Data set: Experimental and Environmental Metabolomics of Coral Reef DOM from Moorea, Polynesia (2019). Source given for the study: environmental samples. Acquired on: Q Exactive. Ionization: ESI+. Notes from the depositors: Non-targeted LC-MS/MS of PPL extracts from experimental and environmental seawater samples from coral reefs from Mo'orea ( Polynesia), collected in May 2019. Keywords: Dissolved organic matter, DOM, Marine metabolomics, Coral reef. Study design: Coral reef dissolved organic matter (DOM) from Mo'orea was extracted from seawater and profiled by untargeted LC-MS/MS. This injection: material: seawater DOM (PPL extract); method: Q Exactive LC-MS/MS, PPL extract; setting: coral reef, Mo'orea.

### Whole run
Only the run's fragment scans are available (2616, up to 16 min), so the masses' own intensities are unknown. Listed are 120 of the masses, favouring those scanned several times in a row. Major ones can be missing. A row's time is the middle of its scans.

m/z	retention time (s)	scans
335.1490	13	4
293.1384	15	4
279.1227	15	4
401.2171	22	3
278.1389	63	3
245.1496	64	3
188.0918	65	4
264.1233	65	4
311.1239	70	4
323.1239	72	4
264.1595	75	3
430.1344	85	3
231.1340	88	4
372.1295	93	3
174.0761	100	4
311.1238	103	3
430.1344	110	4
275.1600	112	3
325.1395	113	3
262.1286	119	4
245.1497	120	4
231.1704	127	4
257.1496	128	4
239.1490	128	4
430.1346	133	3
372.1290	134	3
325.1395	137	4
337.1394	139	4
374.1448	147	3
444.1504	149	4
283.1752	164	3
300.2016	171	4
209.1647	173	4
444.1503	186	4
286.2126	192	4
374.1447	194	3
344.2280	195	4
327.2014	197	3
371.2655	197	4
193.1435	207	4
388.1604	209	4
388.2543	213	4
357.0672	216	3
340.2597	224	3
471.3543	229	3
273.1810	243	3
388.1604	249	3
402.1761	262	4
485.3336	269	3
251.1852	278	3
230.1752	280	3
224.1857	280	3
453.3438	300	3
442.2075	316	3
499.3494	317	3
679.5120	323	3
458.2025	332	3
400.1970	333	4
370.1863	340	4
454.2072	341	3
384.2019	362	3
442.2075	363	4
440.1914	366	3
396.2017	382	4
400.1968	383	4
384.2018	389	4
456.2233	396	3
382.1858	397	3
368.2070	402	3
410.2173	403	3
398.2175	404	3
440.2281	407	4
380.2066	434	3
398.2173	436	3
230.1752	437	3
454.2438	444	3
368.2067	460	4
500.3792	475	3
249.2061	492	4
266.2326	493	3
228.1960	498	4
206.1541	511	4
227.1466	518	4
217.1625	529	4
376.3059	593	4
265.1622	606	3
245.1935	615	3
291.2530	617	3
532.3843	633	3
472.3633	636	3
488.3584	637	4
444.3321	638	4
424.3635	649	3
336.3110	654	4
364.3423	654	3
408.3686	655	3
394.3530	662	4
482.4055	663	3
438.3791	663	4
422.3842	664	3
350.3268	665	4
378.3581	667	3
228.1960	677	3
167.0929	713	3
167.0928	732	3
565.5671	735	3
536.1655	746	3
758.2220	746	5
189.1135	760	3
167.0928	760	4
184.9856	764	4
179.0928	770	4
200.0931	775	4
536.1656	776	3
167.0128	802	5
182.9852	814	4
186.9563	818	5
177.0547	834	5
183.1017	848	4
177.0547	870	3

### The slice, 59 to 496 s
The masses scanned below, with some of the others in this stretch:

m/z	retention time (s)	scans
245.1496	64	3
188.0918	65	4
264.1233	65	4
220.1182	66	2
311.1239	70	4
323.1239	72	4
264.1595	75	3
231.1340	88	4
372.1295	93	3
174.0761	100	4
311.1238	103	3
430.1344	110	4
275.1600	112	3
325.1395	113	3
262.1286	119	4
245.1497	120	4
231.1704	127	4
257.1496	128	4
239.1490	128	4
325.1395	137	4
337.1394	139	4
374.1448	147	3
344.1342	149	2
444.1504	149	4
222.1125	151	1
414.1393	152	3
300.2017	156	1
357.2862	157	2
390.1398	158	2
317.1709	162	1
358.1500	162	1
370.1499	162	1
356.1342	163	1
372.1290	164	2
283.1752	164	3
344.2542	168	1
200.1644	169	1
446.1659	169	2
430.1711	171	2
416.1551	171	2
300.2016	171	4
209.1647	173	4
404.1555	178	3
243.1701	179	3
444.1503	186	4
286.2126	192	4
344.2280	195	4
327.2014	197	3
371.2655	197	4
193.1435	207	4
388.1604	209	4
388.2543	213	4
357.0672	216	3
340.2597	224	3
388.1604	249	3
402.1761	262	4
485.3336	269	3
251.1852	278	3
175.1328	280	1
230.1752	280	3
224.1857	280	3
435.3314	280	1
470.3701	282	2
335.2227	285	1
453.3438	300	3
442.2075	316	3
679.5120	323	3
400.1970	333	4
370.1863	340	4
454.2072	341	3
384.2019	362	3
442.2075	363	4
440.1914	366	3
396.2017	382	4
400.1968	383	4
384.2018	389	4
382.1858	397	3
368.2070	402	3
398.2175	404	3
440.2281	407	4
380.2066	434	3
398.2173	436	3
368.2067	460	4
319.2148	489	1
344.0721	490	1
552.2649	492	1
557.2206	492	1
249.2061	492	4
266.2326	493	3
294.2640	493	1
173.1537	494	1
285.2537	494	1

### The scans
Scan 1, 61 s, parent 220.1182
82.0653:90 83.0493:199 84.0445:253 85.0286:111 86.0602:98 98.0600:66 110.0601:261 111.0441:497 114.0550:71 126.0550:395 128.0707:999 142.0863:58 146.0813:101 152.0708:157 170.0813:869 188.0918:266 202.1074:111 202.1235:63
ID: Ion C9H18NO5+, likely [M+H]+ of C9H17NO5; structure open. Estimated probability 0.99.
Peak assignments: 202.1074 = C9H16NO4+ | 188.0918 = C8H14NO4+ | 170.0813 = C8H12NO3+ | 152.0708 = C8H10NO2+ | 146.0813 = C6H12NO3+ | 142.0863 = C7H12NO2+ | 128.0707 = C6H10NO2+ | 126.0550 = C6H8NO2+ | 114.0550 = C5H8NO2+ | 111.0441 = C6H7O2+ | 110.0601 = C6H8NO+ | 98.0600 = C5H8NO+ | 86.0602 = C4H8NO+ | 85.0286 = C4H5O2+ | 84.0445 = C4H6NO+ | 83.0493 = C5H7O+ | 82.0653 = C5H8N+

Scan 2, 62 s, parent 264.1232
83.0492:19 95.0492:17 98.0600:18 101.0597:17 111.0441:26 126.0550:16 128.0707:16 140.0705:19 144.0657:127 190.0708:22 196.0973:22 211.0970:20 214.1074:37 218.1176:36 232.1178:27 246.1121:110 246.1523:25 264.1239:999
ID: Composition C14H18NO4+; not identified further. Estimated probability 1.00.
Peak assignments: 264.1239 = C14H18NO4+ (precursor) | 246.1121 = C14H16NO3+ | 218.1176 = C13H16NO2+ | 214.1074 = C10H16NO4+ | 211.0970 = C11H15O4+ | 196.0973 = C10H14NO3+ | 144.0657 = C6H10NO3+ | 140.0705 = C7H10NO2+ | 128.0707 = C6H10NO2+ | 126.0550 = C6H8NO2+ | 111.0441 = C6H7O2+ | 101.0597 = C5H9O2+ | 98.0600 = C5H8NO+ | 95.0492 = C6H7O+ | 83.0492 = C5H7O+

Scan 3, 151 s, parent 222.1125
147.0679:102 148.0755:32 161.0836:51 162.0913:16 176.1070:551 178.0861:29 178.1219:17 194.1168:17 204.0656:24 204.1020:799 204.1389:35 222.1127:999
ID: Ion C12H16NO3+, likely [M+H]+ of C12H15NO3; structure open. Estimated probability 0.92.
Peak assignments: 222.1127 = C12H16NO3+ (precursor) | 204.1020 = C12H14NO2+ | 176.1070 = C11H14NO+ | 148.0755 = C9H10NO+ | 147.0679 = C9H9NO+•

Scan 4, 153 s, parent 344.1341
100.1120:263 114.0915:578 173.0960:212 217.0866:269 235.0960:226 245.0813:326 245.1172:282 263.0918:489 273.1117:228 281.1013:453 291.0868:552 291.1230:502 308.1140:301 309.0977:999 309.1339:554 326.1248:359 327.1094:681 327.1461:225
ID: Composition C15H22NO8+; not identified further. Estimated probability 1.00.
Peak assignments: 309.0977 = C15H17O7+ | 308.1140 = C15H18NO6+ | 291.0868 = C15H15O6+ | 281.1013 = C14H17O6+ | 263.0918 = C14H15O5+ | 245.0813 = C14H13O4+ | 235.0960 = C13H15O4+ | 217.0866 = C13H13O3+ | 173.0960 = C12H13O+

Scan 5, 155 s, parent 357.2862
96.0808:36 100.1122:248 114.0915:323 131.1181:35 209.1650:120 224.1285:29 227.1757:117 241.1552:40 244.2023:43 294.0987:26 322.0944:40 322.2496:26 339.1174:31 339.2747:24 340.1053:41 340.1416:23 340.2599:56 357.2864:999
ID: Ion C18H37N4O3+, likely [M+H]+ of C18H36N4O3; structure open. Estimated probability 0.96.
Peak assignments: 357.2864 = C18H37N4O3+ (precursor) | 340.2599 = C18H34N3O3+ | 339.2747 = C18H35N4O2+ | 322.2496 = C18H32N3O2+ | 244.2023 = C12H26N3O2+ | 241.1552 = C12H21N2O3+ | 227.1757 = C12H23N2O2+ | 209.1650 = C12H21N2O+ | 131.1181 = C6H15N2O+ | 114.0915 = C6H12NO+ | 100.1122 = C6H14N+ | 96.0808 = C6H10N+

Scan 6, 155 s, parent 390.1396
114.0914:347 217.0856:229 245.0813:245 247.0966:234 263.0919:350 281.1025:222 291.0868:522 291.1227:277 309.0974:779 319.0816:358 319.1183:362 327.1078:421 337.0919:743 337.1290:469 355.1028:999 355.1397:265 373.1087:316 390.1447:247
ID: Composition C16H24NO10+; not identified further. Estimated probability 1.00.
Peak assignments: 355.1028 = C16H19O9+ | 337.0919 = C16H17O8+ | 327.1078 = C15H19O8+ | 319.0816 = C16H15O7+ | 309.0974 = C15H17O7+ | 291.0868 = C15H15O6+ | 281.1025 = C14H17O6+ | 263.0919 = C14H15O5+ | 247.0966 = C14H15O4+ | 245.0813 = C14H13O4+ | 217.0856 = C13H13O3+

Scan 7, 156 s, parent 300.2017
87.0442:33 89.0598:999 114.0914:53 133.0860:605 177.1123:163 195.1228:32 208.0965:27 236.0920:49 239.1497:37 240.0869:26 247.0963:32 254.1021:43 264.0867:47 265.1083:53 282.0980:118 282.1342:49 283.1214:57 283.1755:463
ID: C12H26O7, seen as [M+NH4]+; assigned to Hexaethylene glycol, OCCOCCOCCOCCOCCOCCO. Estimated probability 0.93.
Peak assignments: 283.1755 = C12H27O7+ | 133.0860 = C6H13O3+ (piece *CCOCCOCCO) | 89.0598 = C4H9O2+ (piece *CCOCCO)
Chance of each structure for C12H26O7 [M+NH4]+: 0.93 Hexaethylene glycol, OCCOCCOCCOCCOCCOCCO | 0.07 other

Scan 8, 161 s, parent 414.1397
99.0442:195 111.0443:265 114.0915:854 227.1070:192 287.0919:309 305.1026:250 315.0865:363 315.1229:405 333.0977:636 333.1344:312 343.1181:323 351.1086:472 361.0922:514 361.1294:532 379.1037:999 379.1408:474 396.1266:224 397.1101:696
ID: Composition C18H24NO10+; not identified further. Estimated probability 0.96.
Peak assignments: 379.1037 = C18H19O9+ | 361.0922 = C18H17O8+ | 351.1086 = C17H19O8+ | 333.0977 = C17H17O7+ | 315.0865 = C17H15O6+ | 305.1026 = C16H17O6+ | 287.0919 = C16H15O5+ | 227.1070 = C15H15O2+ | 111.0443 = C6H7O2+ | 99.0442 = C5H7O2+

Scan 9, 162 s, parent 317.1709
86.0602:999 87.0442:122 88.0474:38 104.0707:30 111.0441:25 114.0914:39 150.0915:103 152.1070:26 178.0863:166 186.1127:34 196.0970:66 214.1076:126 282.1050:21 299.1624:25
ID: Ion C14H25N2O6+, likely [M+H]+ of C14H24N2O6; structure open. Estimated probability 0.98.
Peak assignments: 214.1076 = C10H16NO4+ | 196.0970 = C10H14NO3+ | 150.0915 = C9H12NO+ | 87.0442 = C4H7O2+ | 86.0602 = C4H8NO+
Chance of each structure for C14H24N2O6 [M+H]+: 0.53 4-{5-[(3-carboxypropyl)carbamoyl]pentanamido}butanoic acid, O=C(O)CCCNC(=O)CCCCC(=O)NCCCC(=O)O | 0.47 other

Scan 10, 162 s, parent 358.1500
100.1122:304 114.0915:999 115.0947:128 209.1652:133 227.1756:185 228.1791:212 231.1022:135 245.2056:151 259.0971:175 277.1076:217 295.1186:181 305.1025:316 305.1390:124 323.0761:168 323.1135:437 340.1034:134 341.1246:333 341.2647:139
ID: Composition C16H24NO8+; not identified further. Estimated probability 0.99.
Peak assignments: 323.1135 = C16H19O7+ | 305.1025 = C16H17O6+ | 295.1186 = C15H19O6+ | 277.1076 = C15H17O5+ | 259.0971 = C15H15O4+ | 231.1022 = C14H15O3+

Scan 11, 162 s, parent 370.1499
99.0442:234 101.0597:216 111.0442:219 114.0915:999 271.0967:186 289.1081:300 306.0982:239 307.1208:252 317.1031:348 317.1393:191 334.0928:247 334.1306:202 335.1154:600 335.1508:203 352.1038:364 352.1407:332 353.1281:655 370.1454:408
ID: Composition C17H24NO8+; not identified further. Estimated probability 0.94.
Peak assignments: 317.1031 = C17H17O6+ | 306.0982 = C15H16NO6+ | 289.1081 = C16H17O5+ | 271.0967 = C16H15O4+ | 111.0442 = C6H7O2+ | 101.0597 = C5H9O2+ | 99.0442 = C5H7O2+

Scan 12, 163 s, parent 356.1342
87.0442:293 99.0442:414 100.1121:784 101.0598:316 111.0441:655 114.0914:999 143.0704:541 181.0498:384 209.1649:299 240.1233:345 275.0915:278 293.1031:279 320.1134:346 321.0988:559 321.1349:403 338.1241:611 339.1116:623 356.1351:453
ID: Tentative composition C16H22NO8+. Estimated probability 0.80.
Peak assignments: 356.1351 = C16H22NO8+ (precursor) | 338.1241 = C16H20NO7+ | 320.1134 = C16H18NO6+ | 293.1031 = C15H17O6+ | 275.0915 = C15H15O5+ | 240.1233 = C12H18NO4+ | 181.0498 = C9H9O4+ | 143.0704 = C7H11O3+ | 114.0914 = C6H12NO+ | 111.0441 = C6H7O2+ | 101.0598 = C5H9O2+ | 100.1121 = C6H14N+ | 99.0442 = C5H7O2+ | 87.0442 = C4H7O2+

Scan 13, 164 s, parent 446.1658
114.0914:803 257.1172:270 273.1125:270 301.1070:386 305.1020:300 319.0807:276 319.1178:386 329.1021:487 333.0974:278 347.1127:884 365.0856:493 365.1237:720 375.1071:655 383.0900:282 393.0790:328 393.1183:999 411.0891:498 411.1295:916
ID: Composition C19H28NO11+; not identified further. Estimated probability 0.99.
Peak assignments: 411.1295 = C19H23O10+ | 393.1183 = C19H21O9+ | 375.1071 = C19H19O8+ | 365.1237 = C18H21O8+ | 347.1127 = C18H19O7+ | 333.0974 = C17H17O7+ | 329.1021 = C18H17O6+ | 319.1178 = C17H19O6+ | 319.0807 = C16H15O7+ | 305.1020 = C16H17O6+ | 301.1070 = C17H17O5+ | 273.1125 = C16H17O4+ | 257.1172 = C16H17O3+

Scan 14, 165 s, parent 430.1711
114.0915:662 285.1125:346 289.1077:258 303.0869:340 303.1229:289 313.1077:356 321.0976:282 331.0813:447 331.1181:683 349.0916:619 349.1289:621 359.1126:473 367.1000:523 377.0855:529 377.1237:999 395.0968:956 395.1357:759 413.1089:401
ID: Composition C19H28NO10+; not identified further. Estimated probability 1.00.
Peak assignments: 377.1237 = C19H21O8+ | 359.1126 = C19H19O7+ | 349.1289 = C18H21O7+ | 349.0916 = C17H17O8+ | 331.1181 = C18H19O6+ | 331.0813 = C17H15O7+ | 321.0976 = C16H17O7+ | 313.1077 = C18H17O5+ | 303.1229 = C17H19O5+ | 303.0869 = C16H15O6+ | 289.1077 = C16H17O5+ | 285.1125 = C17H17O4+

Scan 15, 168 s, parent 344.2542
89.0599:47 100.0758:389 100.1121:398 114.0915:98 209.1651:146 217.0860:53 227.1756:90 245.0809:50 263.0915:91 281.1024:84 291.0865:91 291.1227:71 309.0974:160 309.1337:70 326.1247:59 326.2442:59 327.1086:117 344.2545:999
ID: Ion C17H34N3O4+, likely [M+H]+ of C17H33N3O4; structure open. Estimated probability 0.97.
Peak assignments: 344.2545 = C17H34N3O4+ (precursor) | 326.2442 = C17H32N3O3+ | 227.1756 = C12H23N2O2+ | 209.1651 = C12H21N2O+ | 114.0915 = C6H12NO+ | 100.1121 = C6H14N+ | 100.0758 = C5H10NO+

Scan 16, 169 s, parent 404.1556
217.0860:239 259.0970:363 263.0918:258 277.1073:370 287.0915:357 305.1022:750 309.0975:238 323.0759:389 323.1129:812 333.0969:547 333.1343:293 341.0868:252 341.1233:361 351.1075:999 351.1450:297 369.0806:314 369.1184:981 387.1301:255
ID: Ion C17H26NO10+, likely [M+NH4]+ of C17H22O10; structure open. Estimated probability 0.98.
Peak assignments: 369.1184 = C17H21O9+ | 351.1075 = C17H19O8+ | 341.1233 = C16H21O8+ | 341.0868 = C15H17O9+ | 333.0969 = C17H17O7+ | 323.1129 = C16H19O7+ | 323.0759 = C15H15O8+ | 309.0975 = C15H17O7+ | 305.1022 = C16H17O6+ | 287.0915 = C16H15O5+ | 277.1073 = C15H17O5+ | 263.0918 = C14H15O5+ | 259.0970 = C15H15O4+ | 217.0860 = C13H13O3+

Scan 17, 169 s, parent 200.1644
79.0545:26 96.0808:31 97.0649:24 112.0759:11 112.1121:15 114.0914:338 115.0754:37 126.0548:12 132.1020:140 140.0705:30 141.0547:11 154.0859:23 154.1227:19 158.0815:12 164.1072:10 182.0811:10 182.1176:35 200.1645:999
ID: Ion C11H22NO2+, likely [M+H]+ of C11H21NO2; structure open. Estimated probability 0.91.
Peak assignments: 200.1645 = C11H22NO2+ (precursor) | 154.1227 = C9H16NO+ | 132.1020 = C6H14NO2+ | 115.0754 = C6H11O2+ | 114.0914 = C6H12NO+ | 112.1121 = C7H14N+ | 97.0649 = C6H9O+ | 96.0808 = C6H10N+ | 79.0545 = C6H7+
Chance of each structure for C11H21NO2 [M+H]+: 0.14 6-(cyclopentylamino)hexanoic acid, O=C(O)CCCCCNC1CCCC1 | 0.03 cyclopentyl 6-aminohexanoate, NCCCCCC(=O)OC1CCCC1 | 0.83 other

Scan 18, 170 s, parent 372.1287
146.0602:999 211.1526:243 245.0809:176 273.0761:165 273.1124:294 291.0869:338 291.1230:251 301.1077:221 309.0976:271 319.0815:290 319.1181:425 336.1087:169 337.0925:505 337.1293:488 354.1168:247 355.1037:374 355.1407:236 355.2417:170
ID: Composition C16H22NO9+; not identified further. Estimated probability 0.99.
Peak assignments: 355.1037 = C16H19O9+ | 337.0925 = C16H17O8+ | 336.1087 = C16H18NO7+ | 319.0815 = C16H15O7+ | 309.0976 = C15H17O7+ | 291.0869 = C15H15O6+ | 273.0761 = C15H13O5+ | 245.0809 = C14H13O4+

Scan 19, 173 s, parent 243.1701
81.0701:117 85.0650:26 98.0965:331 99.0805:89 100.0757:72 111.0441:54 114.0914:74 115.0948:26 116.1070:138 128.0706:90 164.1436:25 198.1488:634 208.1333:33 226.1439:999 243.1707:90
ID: Composition C12H23N2O3+; not identified further. Estimated probability 1.00.
Peak assignments: 243.1707 = C12H23N2O3+ (precursor) | 226.1439 = C12H20NO3+ | 198.1488 = C11H20NO2+ | 128.0706 = C6H10NO2+ | 116.1070 = C6H14NO+ | 114.0914 = C6H12NO+ | 111.0441 = C6H7O2+ | 100.0757 = C5H10NO+ | 99.0805 = C6H11O+ | 98.0965 = C6H12N+ | 81.0701 = C6H9+
Chance of each structure for C12H22N2O3 [M+H]+: 0.11 NC(=O)CCCCC(=O)NCCCCCC=O (in silico) | 0.89 other

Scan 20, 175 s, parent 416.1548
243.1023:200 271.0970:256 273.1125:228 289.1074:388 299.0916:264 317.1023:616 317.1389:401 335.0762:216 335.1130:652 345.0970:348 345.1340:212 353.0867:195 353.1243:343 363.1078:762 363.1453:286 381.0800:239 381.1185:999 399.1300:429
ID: Ion C18H26NO10+, likely [M+NH4]+ of C18H22O10; structure open. Estimated probability 0.97.
Peak assignments: 399.1300 = C18H23O10+ | 381.1185 = C18H21O9+ | 363.1078 = C18H19O8+ | 353.1243 = C17H21O8+ | 353.0867 = C16H17O9+ | 345.0970 = C18H17O7+ | 335.1130 = C17H19O7+ | 335.0762 = C16H15O8+ | 317.1023 = C17H17O6+ | 299.0916 = C17H15O5+ | 289.1074 = C16H17O5+ | 273.1125 = C16H17O4+ | 271.0970 = C16H15O4+ | 243.1023 = C15H15O3+

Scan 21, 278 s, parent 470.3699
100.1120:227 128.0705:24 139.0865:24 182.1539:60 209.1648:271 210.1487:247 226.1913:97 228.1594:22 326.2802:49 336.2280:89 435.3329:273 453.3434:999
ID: Tentatively O=C1CCCCC(=O)NCCCCCCNC(=O)CCCCC(=O)NCCCCCCN1 (C24H44N4O4, [M+NH4]+). Estimated probability 0.68.
Peak assignments: 453.3434 = C24H45N4O4+ | 435.3329 = C24H43N4O3+ | 326.2802 = C18H36N3O2+ | 226.1913 = C12H24N3O+ | 210.1487 = C12H20NO2+ | 209.1648 = C12H21N2O+ | 182.1539 = C11H20NO+ | 100.1120 = C6H14N+
Chance of each structure for C24H44N4O4 [M+NH4]+: 0.68 O=C1CCCCC(=O)NCCCCCCNC(=O)CCCCC(=O)NCCCCCCN1 | 0.32 other

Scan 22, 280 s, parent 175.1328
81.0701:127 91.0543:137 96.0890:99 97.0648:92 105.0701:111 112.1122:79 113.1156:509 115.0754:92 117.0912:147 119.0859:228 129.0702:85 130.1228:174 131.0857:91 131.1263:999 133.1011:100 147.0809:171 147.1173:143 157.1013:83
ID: Ion C9H19O3+, likely [M+H]+ of C9H18O3; structure open.

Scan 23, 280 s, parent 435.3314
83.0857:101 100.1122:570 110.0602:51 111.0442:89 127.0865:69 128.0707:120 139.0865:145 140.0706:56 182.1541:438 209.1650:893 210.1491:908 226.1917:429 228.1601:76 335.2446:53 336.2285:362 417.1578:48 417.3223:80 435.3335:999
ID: Comes out with scan 21, and together they fit one molecule, C24H44N4O4, as [M+NH4]+ there and [M+H-H2O]+ here. The ion is then C24H43N4O3+.
Peak assignments: 435.3335 = C24H43N4O3+ (precursor) | 417.3223 = C24H41N4O2+ | 336.2285 = C18H30N3O3+ | 335.2446 = C18H31N4O2+ | 228.1601 = C12H22NO3+ | 226.1917 = C12H24N3O+ | 210.1491 = C12H20NO2+ | 209.1650 = C12H21N2O+ | 182.1541 = C11H20NO+ | 140.0706 = C7H10NO2+ | 139.0865 = C7H11N2O+ | 128.0707 = C6H10NO2+ | 127.0865 = C6H11N2O+ | 111.0442 = C6H7O2+ | 110.0602 = C6H8NO+ | 100.1122 = C6H14N+ | 83.0857 = C6H11+

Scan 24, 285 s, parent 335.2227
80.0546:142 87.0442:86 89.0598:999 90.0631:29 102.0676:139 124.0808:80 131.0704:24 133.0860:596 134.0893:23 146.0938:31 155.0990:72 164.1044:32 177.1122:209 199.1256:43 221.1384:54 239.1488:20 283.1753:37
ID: Ion C20H31O4+, likely [M+H]+ of C20H30O4; structure open. Estimated probability 0.78.
Peak assignments: 87.0442 = C4H7O2+
Chance of each structure for C20H30O4 [M+H]+: 0.28 Prostaglandin J2, CCCCCC(O)C=CC1C(=O)C=CC1CC=CCCCC(=O)O | 0.72 other

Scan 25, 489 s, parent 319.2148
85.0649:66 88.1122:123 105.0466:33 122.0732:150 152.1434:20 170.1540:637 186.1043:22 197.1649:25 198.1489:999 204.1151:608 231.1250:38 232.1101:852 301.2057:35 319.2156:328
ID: By mass alone: 170.1540 C10H20NO+, 88.1122 C5H14N+, 85.0649 C5H9O+. Formula candidates: C16H32ClN2O2+, score 0.13.

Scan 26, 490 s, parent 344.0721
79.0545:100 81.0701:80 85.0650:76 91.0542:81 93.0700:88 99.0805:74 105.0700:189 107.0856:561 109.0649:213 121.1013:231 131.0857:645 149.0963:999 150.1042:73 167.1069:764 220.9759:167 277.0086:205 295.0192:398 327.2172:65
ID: By mass alone: 131.0857 C10H11+, 121.1013 C9H13+, 109.0649 C7H9O+, 107.0856 C8H11+, 105.0700 C8H9+, 99.0805 C6H11O+, 93.0700 C7H9+, 91.0542 C7H7+, 85.0650 C5H9O+, 81.0701 C6H9+, 79.0545 C6H7+. Formula candidates: C15H19ClNO4S+, score 0.08.

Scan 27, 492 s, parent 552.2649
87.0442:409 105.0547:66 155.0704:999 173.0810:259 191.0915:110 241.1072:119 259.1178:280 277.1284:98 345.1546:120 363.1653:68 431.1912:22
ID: Likely CC(O)CC(=O)OC(C)CC(=O)OC(C)CC(=O)OC(C)CC(=O)OC(C)CC(=O)OC(C)CC(=O)O (C24H38O13, [M+NH4]+). Estimated probability 0.76. Likely class: Carboxylic acids and derivatives.
Peak assignments: 363.1653 = C16H27O9+ | 345.1546 = C16H25O8+ | 277.1284 = C12H21O7+ | 259.1178 = C12H19O6+ | 241.1072 = C12H17O5+ | 191.0915 = C8H15O5+ | 173.0810 = C8H13O4+ | 155.0704 = C8H11O3+ | 105.0547 = C4H9O3+ | 87.0442 = C4H7O2+
Chance of each structure for C24H38O13 [M+NH4]+: 0.76 CC(O)CC(=O)OC(C)CC(=O)OC(C)CC(=O)OC(C)CC(=O)OC(C)CC(=O)OC(C)CC(=O)O | 0.24 other

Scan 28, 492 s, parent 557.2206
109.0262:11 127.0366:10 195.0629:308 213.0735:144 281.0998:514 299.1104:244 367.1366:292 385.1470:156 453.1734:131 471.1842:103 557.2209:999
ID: Comes out with scan 27, and together they fit one molecule, C24H38O13, as [M+NH4]+ there and [M+Na]+ here. Likely CC(O)CC(=O)OC(C)CC(=O)OC(C)CC(=O)OC(C)CC(=O)OC(C)CC(=O)OC(C)CC(=O)O (C24H38O13, [M+Na]+). Estimated probability 0.79.
Peak assignments: 557.2209 = C24H38NaO13+ (precursor) | 471.1842 = C20H32NaO11+ | 453.1734 = C20H30NaO10+ | 385.1470 = C16H26NaO9+ | 367.1366 = C16H24NaO8+ | 299.1104 = C12H20NaO7+ | 281.0998 = C12H18NaO6+ | 213.0735 = C8H14NaO5+ | 195.0629 = C8H12NaO4+
Chance of each structure for C24H38O13 [M+Na]+: 0.79 CC(O)CC(=O)OC(C)CC(=O)OC(C)CC(=O)OC(C)CC(=O)OC(C)CC(=O)OC(C)CC(=O)O | 0.21 other

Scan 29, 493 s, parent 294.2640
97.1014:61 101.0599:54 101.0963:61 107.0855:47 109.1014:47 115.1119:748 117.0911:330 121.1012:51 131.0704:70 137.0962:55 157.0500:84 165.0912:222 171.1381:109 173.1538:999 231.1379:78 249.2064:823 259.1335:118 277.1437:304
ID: Ion C15H36NO4+, likely [M+NH4]+ of C15H32O4; structure open. Estimated probability 0.89.
Peak assignments: 249.2064 = C13H29O4+ | 137.0962 = C9H13O+ | 131.0704 = C6H11O3+ | 121.1012 = C9H13+ | 117.0911 = C6H13O2+ | 115.1119 = C7H15O+ | 109.1014 = C8H13+ | 107.0855 = C8H11+ | 101.0963 = C6H13O+ | 101.0599 = C5H9O2+ | 97.1014 = C7H13+
Chance of each structure for C15H32O4 [M+NH4]+: 0.11 1-[2-[2-(2-ethoxypropoxy)propoxy]propoxy]butane, CCCCOCC(C)OCC(C)OCC(C)OCC | 0.89 other

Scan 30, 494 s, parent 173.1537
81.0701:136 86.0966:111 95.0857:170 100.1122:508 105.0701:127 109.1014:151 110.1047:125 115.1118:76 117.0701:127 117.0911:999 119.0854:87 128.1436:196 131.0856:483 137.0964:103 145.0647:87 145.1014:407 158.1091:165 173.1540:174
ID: Losses from the precursor: C4H8 to 117.0911. By mass alone: 128.1436 C8H18N+, 117.0911 C6H13O2+, 115.1118 C7H15O+, 100.1122 C6H14N+.

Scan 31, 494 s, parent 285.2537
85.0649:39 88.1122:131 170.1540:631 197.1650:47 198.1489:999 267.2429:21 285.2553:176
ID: Tentatively N,N'-dipentylhexanediamide, CCCCCNC(=O)CCCCC(=O)NCCCCC (C16H32N2O2, [M+H]+). Estimated probability 0.59.
Peak assignments: 285.2553 = C16H33N2O2+ (precursor) | 198.1489 = C11H20NO2+ | 197.1650 = C11H21N2O+ | 170.1540 = C10H20NO+ | 88.1122 = C5H14N+
Chance of each structure for C16H32N2O2 [M+H]+: 0.59 N,N'-dipentylhexanediamide, CCCCCNC(=O)CCCCC(=O)NCCCCC | 0.06 N,N'-bis(3-methylbutyl)hexanediamide, CC(C)CCNC(=O)CCCCC(=O)NCCC(C)C | 0.35 other

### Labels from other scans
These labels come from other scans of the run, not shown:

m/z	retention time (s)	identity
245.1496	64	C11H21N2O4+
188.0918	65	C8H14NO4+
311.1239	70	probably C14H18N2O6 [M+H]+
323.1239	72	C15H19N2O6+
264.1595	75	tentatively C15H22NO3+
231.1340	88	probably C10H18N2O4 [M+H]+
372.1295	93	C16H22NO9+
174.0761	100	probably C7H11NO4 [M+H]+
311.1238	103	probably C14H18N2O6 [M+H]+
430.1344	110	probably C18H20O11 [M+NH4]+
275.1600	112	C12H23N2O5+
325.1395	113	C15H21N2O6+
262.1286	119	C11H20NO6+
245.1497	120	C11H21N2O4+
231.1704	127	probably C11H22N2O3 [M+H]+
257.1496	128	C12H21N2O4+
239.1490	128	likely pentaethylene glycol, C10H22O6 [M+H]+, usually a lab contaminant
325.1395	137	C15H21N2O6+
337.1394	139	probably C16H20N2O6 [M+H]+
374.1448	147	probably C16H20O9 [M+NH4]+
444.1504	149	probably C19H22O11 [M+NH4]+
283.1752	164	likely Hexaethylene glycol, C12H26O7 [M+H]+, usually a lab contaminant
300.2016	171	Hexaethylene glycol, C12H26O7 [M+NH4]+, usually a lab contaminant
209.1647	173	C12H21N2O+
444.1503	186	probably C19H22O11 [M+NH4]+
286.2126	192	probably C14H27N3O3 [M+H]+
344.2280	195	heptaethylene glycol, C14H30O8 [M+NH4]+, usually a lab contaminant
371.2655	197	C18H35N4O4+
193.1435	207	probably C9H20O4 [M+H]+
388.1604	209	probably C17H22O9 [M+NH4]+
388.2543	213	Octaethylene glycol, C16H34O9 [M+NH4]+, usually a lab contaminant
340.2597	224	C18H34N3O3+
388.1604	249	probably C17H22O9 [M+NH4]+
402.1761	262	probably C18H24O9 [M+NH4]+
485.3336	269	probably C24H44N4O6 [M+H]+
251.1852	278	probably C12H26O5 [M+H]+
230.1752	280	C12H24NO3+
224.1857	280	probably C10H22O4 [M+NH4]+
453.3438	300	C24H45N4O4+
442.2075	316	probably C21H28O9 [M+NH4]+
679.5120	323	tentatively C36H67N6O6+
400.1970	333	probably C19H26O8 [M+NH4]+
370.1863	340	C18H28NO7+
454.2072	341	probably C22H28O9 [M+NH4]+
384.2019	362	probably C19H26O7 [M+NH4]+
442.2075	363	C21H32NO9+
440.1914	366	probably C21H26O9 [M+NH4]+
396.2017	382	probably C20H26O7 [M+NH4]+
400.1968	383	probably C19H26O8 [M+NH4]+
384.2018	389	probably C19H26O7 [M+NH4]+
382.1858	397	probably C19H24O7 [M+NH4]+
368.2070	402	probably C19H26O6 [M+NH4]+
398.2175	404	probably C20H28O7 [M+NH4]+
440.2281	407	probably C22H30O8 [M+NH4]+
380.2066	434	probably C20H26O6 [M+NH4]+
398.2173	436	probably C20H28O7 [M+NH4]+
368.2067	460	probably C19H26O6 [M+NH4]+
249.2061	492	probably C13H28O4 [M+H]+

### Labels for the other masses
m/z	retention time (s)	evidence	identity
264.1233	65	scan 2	C14H18NO4+
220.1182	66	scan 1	probably C9H17NO5 [M+H]+
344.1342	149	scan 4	C15H22NO8+
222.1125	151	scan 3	probably C12H15NO3 [M+H]+
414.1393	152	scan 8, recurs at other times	C18H24NO10+ (perhaps background, or a peak's tail)
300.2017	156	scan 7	Hexaethylene glycol, C12H26O7 [M+NH4]+, usually a lab contaminant
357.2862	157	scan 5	probably C18H36N4O3 [M+H]+
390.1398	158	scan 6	C16H24NO10+
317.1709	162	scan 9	probably C14H24N2O6 [M+H]+
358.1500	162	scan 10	C16H24NO8+
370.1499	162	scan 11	C17H24NO8+
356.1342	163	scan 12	tentatively C16H22NO8+
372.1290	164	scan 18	C16H22NO9+
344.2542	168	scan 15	probably C17H33N3O4 [M+H]+
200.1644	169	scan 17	probably C11H21NO2 [M+H]+
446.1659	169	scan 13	C19H28NO11+
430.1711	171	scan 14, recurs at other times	C19H28NO10+ (perhaps background, or a peak's tail)
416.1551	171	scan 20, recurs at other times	probably C18H22O10 [M+NH4]+ (perhaps background, or a peak's tail)
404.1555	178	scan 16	probably C17H22O10 [M+NH4]+
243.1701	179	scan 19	C12H23N2O3+
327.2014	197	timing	probably [M+H]+ of the molecule that gives 344.2280 (heptaethylene glycol), usually a lab contaminant
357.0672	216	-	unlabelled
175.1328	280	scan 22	probably C9H18O3 [M+H]+
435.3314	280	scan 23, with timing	probably [M+H-H2O]+ of the molecule that gives 470.3701 (tentatively O=C1CCCCC(=O)NCCCCCCNC(=O)CCCCC(=O)NCCCCCCN1), usually a lab contaminant
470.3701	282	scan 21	tentatively O=C1CCCCC(=O)NCCCCCCNC(=O)CCCCC(=O)NCCCCCCN1, C24H44N4O4 [M+NH4]+, usually a lab contaminant
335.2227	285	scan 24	probably C20H30O4 [M+H]+
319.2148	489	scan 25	unlabelled
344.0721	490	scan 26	unlabelled
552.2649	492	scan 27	likely CC(O)CC(=O)OC(C)CC(=O)OC(C)CC(=O)OC(C)CC(=O)OC(C)CC(=O)OC(C)CC(=O)O, C24H38O13 [M+NH4]+, usually a lab contaminant
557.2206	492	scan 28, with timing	probably [M+Na]+ of the molecule that gives 552.2649 (C24H38O13), usually a lab contaminant
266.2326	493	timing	probably [M+NH4]+ of the molecule that gives 249.2061 (C13H28O4)
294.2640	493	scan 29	probably C15H32O4 [M+NH4]+
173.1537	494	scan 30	unlabelled
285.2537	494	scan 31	tentatively N,N'-dipentylhexanediamide, C16H32N2O2 [M+H]+, usually a lab contaminant

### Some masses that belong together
- At 195 s, 2 masses probably come from one molecule, heptaethylene glycol (C14H30O8), usually a lab contaminant: 344.2280 [M+NH4]+ and 327.2014 [M+H]+.
- At 282 s, 2 masses probably come from one molecule, tentatively O=C1CCCCC(=O)NCCCCCCNC(=O)CCCCC(=O)NCCCCCCN1 (C24H44N4O4), usually a lab contaminant: 470.3701 [M+NH4]+ and 435.3314 [M+H-H2O]+.
- At 492 s, 2 masses probably come from one molecule, likely CC(O)CC(=O)OC(C)CC(=O)OC(C)CC(=O)OC(C)CC(=O)OC(C)CC(=O)OC(C)CC(=O)O (C24H38O13), usually a lab contaminant: 552.2649 [M+NH4]+ and 557.2206 [M+Na]+.
- At 492 s, 2 masses probably come from one molecule, C13H28O4: 249.2061 [M+H]+ and 266.2326 [M+NH4]+.